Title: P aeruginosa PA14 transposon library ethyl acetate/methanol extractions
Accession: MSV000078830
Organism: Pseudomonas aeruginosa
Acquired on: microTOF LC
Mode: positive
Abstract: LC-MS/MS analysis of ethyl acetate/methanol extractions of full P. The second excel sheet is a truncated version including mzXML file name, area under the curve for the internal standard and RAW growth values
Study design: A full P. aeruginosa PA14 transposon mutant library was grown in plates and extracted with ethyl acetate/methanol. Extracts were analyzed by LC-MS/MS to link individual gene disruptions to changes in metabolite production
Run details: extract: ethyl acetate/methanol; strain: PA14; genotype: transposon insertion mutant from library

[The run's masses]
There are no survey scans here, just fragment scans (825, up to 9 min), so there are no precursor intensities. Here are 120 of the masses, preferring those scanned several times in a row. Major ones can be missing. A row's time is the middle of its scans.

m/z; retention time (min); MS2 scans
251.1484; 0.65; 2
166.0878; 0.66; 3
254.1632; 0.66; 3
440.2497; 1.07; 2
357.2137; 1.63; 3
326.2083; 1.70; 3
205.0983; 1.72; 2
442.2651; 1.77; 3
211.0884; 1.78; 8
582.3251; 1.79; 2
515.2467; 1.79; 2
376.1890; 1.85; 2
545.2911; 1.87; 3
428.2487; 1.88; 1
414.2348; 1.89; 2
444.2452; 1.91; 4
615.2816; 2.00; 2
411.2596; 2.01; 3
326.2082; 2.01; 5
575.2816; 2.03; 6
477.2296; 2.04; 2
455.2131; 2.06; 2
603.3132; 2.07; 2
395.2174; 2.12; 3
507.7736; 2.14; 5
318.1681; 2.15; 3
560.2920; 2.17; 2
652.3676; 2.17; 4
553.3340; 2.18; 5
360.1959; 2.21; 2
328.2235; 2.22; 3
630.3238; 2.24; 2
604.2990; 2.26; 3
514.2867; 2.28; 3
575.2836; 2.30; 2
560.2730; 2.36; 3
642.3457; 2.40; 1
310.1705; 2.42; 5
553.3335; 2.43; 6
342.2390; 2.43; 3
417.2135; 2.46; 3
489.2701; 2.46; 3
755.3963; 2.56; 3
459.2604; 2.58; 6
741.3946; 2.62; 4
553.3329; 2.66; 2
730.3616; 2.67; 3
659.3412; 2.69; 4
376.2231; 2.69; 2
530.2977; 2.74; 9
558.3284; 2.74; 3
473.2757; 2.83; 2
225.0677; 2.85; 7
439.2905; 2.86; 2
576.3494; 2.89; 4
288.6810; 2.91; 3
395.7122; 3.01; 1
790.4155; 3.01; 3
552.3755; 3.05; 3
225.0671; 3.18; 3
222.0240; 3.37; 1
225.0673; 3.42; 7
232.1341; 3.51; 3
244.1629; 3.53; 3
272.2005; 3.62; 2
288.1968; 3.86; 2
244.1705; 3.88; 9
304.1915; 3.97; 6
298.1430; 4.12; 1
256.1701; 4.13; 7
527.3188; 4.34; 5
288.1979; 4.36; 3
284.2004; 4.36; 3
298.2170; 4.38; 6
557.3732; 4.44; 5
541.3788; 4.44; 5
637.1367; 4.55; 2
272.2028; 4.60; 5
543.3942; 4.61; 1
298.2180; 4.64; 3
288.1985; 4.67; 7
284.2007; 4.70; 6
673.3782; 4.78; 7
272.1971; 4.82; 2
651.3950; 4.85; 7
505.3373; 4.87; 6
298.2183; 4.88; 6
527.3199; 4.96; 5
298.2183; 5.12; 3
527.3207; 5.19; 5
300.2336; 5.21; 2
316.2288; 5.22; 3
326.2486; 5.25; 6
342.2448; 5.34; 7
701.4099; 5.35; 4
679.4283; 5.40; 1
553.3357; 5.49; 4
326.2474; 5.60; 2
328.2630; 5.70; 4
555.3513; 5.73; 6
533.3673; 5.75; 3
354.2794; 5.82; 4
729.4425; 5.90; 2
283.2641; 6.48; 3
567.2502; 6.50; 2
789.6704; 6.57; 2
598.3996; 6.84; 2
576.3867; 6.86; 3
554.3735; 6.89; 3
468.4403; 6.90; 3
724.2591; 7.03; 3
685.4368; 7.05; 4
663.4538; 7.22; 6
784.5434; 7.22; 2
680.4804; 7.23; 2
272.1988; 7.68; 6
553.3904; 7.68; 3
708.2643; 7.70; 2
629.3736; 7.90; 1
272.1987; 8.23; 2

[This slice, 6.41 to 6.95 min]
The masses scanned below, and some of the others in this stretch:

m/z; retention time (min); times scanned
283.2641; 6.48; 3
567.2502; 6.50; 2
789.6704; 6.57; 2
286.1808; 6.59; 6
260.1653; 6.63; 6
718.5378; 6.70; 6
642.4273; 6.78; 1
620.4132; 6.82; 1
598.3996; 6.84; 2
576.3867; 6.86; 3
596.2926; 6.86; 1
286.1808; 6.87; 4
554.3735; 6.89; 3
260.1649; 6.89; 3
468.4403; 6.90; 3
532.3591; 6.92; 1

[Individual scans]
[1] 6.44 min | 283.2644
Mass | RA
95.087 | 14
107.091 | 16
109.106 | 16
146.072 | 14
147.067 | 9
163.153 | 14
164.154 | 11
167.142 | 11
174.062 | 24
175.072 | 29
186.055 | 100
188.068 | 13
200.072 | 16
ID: Best ion formula, uncertain: C18H35O2+. A better scan would help confirm this. Some main peaks are unassigned, so the spectrum may be mixed.

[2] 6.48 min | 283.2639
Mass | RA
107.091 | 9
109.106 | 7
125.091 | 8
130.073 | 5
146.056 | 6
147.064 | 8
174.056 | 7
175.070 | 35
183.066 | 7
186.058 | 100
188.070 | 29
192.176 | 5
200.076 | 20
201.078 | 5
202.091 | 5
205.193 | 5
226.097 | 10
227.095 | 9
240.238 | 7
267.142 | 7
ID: Best ion formula, uncertain: C18H35O2+. A better scan would help confirm this. Some main peaks are unassigned, so the spectrum may be mixed.

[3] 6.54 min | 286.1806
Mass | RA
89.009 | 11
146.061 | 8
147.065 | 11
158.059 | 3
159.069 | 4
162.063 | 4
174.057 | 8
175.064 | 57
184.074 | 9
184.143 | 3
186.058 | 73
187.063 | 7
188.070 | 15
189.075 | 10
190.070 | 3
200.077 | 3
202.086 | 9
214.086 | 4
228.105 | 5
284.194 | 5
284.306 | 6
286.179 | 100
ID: Ion C18H24NO2+, likely [M+H]+ of C18H23NO2; structure open.

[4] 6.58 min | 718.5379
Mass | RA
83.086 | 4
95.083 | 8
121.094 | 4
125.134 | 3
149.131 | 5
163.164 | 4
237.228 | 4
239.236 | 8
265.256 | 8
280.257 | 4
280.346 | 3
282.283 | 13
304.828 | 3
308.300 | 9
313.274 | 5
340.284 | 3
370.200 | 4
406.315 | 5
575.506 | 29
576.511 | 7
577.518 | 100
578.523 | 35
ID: A weak lead: PE 34:1, C39H76NO8P, [M+H]+. A better scan would help confirm this.
Peak assignments: 149.131 = C11H17+ | 239.236 = C16H31O+ | 313.274 = C19H37O3+ | 575.506 = C37H67O4+ | 577.518 = C37H69O4+

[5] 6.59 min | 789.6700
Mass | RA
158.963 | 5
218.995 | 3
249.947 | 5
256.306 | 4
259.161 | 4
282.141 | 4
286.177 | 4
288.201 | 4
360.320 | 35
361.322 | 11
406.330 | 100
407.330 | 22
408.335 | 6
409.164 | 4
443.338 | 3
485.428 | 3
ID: Best ion formula, uncertain: C46H90N2NaO6+.
Peak assignments: 259.161 = C10H24N2NaO4+ | 360.320 = C22H43NNaO+

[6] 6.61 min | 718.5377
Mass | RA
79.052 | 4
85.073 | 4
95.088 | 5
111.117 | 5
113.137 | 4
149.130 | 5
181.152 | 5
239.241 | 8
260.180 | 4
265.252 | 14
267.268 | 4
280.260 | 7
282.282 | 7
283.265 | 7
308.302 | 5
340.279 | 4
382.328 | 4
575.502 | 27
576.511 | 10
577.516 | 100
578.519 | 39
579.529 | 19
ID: Likely the lipid PE 34:1 (C39H76NO8P, [M+H]+).
Peak assignments: 111.117 = C8H15+ | 265.252 = C18H33O+ | 267.268 = C18H35O+ | 282.282 = C18H36NO+ | 283.265 = C18H35O2+ | 382.328 = C23H44NO3+ | 576.511 = C33H71NO4P+ | 577.516 = C37H69O4+

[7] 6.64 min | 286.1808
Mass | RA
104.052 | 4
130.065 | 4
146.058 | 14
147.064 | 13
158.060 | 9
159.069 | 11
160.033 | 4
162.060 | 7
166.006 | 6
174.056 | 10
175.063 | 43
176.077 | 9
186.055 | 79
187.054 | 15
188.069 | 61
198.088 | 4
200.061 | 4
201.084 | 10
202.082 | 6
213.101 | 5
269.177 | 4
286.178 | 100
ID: Ion C18H24NO2+, likely [M+H]+ of C18H23NO2; structure open.
Peak assignments: 130.065 = C9H8N+ | 146.058 = C9H8NO+ | 158.060 = C10H8NO+ | 174.056 = C10H8NO2+ | 186.055 = C11H8NO2+ | 188.069 = C11H10NO2+ loss of C7H14 | 286.178 = precursor
Ranked candidates for C18H23NO2 [M+H]+: 1-hydroxy-2-(non-1-en-1-yl)quinolin-4-one, CCCCCCCC=Cc1cc(=O)c2ccccc2n1O: 31% | 3-(3-cyclohexylpropyl)-4-hydroxy-1H-quinolin-2-one, O=c1[nH]c2ccccc2c(O)c1CCCC1CCCCC1: 5% | 1-hydroxy-2-[(E)-non-2-enyl]quinolin-4-one, CCCCCCC=CCc1cc(=O)c2ccccc2n1O: 3% | something else: 61%

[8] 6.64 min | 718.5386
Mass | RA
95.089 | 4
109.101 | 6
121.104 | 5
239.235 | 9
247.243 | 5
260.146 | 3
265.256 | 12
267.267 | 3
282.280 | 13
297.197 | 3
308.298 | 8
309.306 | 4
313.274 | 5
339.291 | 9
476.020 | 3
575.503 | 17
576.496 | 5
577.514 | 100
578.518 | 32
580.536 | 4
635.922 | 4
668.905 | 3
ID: Ion C39H77NO8P+, likely [M+H]+ of C39H76NO8P; structure open. Class: Glycerophospholipids.
Peak assignments: 109.101 = C8H13+ | 239.235 = C16H31O+ | 247.243 = C18H31+ | 282.280 = C18H36NO+ | 308.298 = C20H38NO+ | 313.274 = C19H37O3+ | 339.291 = C21H39O3+ | 575.503 = C37H67O4+

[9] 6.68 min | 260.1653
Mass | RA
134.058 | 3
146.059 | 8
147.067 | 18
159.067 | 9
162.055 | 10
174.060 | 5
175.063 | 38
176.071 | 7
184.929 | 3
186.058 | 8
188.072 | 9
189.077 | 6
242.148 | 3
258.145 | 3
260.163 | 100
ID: Likely calcium adduct ion: CaC15H26N+.

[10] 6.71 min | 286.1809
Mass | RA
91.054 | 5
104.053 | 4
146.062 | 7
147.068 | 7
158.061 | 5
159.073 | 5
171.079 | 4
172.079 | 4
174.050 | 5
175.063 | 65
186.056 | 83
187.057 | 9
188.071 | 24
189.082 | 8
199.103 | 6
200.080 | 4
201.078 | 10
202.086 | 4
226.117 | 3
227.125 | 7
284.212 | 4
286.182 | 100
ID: Likely calcium adduct ion: CaC15H29NNa+.

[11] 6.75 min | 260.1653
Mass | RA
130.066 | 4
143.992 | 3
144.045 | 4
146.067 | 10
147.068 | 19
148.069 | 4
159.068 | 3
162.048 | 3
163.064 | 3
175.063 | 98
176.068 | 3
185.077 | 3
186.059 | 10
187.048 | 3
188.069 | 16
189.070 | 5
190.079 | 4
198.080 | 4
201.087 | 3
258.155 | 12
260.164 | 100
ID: Ion C16H22NO2+, likely [M+H]+ of C16H21NO2; structure open.
Peak assignments: 188.069 = C11H10NO2+ loss of C5H12 | 260.164 = precursor
Ranked candidates for C16H21NO2 [M+H]+: 2-heptyl-3-hydroxy-4(1H)-Quinolone, CCCCCCCc1nc2ccccc2c(O)c1O: 24% | something else: 76%

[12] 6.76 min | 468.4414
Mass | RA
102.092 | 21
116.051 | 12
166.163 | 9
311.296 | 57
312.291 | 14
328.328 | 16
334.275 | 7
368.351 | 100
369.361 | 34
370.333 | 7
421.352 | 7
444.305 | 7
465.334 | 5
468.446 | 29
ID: Tentatively CCCCCCCCCCCCCCCCCC(=O)OCCN1C(C)(C)CC(O)CC1(C)C or a related isomer (C29H57NO3, [M+H]+).
Peak assignments: 102.092 = C5H12NO+ | 311.296 = C20H39O2+ | 312.291 = C19H38NO2+ | 368.351 = C23H46NO2+ | 370.333 = C22H44NO3+ loss of C7H14 | 468.446 = precursor

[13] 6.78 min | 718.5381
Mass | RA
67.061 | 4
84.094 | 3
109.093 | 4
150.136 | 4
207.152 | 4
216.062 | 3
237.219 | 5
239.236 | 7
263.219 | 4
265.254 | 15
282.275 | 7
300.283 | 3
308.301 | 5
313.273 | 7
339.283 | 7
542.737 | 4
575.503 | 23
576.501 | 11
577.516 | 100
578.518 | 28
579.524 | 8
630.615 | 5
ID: A weak lead: PE 34:1, C39H76NO8P, [M+H]+. A better scan would help confirm this.
Peak assignments: 237.219 = C16H29O+ | 239.236 = C16H31O+ | 265.254 = C18H33O+ | 313.273 = C19H37O3+ | 575.503 = C37H67O4+ | 576.501 = C36H66NO4+ | 577.516 = C37H69O4+

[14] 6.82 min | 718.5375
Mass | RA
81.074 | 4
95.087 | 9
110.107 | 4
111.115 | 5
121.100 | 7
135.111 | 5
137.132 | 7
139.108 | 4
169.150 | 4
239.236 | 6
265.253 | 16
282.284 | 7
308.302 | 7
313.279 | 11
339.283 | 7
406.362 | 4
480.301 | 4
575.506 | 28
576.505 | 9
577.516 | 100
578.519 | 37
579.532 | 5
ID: A weak lead: PE 34:1, C39H76NO8P, [M+H]+. A better scan would help confirm this.
Peak assignments: 95.087 = C7H11+ | 121.100 = C9H13+ | 137.132 = C10H17+ | 239.236 = C16H31O+ | 265.253 = C18H33O+ | 575.506 = C37H67O4+ | 577.516 = C37H69O4+

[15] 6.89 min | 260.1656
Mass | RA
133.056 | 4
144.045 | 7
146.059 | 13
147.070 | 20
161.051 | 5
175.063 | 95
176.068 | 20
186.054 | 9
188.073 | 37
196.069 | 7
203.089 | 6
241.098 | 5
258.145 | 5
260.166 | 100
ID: Ion C16H22NO2+, likely [M+H]+ of C16H21NO2; structure open.
Peak assignments: 144.045 = C9H6NO+ | 146.059 = C9H8NO+ | 260.166 = precursor
Ranked candidates for C16H21NO2 [M+H]+: 2-heptyl-3-hydroxy-4(1H)-Quinolone, CCCCCCCc1nc2ccccc2c(O)c1O: 39% | something else: 61%

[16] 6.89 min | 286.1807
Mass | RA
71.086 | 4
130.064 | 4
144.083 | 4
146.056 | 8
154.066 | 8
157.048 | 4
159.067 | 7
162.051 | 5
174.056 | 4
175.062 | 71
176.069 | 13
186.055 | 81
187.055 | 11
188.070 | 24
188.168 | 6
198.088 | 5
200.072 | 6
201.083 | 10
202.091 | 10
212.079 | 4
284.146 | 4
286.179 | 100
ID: Likely calcium adduct ion: CaC15H29NNa+.

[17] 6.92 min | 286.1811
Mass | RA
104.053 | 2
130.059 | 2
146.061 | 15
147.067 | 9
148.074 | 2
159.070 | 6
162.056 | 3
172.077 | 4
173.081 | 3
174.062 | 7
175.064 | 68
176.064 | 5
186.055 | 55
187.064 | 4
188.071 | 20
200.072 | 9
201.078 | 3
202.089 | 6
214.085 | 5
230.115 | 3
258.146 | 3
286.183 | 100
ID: Likely calcium adduct ion: CaC15H29NNa+.

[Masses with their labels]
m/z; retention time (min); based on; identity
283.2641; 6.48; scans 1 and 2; tentatively C18H35O2+ (the spectrum may be mixed)
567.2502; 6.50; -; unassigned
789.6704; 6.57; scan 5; tentatively C46H90N2NaO6+
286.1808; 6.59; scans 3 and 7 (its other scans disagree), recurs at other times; probably C18H23NO2 [M+H]+ (perhaps background, or a peak's tail)
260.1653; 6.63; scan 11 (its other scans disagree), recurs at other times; probably C16H21NO2 [M+H]+ (perhaps background, or a peak's tail)
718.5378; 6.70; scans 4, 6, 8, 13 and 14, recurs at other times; likely PE 34:1, C39H76NO8P [M+H]+ (perhaps background, or a peak's tail)
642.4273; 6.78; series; likely an ethoxylated polymer, in a series with steps of C2H4O
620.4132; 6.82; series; likely an ethoxylated polymer, in a series with steps of C2H4O
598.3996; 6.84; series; likely an ethoxylated polymer, in a series with steps of C2H4O
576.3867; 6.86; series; likely an ethoxylated polymer, in a series with steps of C2H4O
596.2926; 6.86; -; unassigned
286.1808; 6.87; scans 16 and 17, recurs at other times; probably a calcium adduct ion (perhaps background, or a peak's tail)
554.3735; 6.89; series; likely an ethoxylated polymer, in a series with steps of C2H4O
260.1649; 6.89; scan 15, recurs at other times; probably C16H21NO2 [M+H]+ (perhaps background, or a peak's tail)
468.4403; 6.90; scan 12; tentatively CCCCCCCCCCCCCCCCCC(=O)OCCN1C(C)(C)CC(O)CC1(C)C or an isomer, C29H57NO3 [M+H]+, usually a lab contaminant
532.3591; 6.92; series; likely an ethoxylated polymer, in a series with steps of C2H4O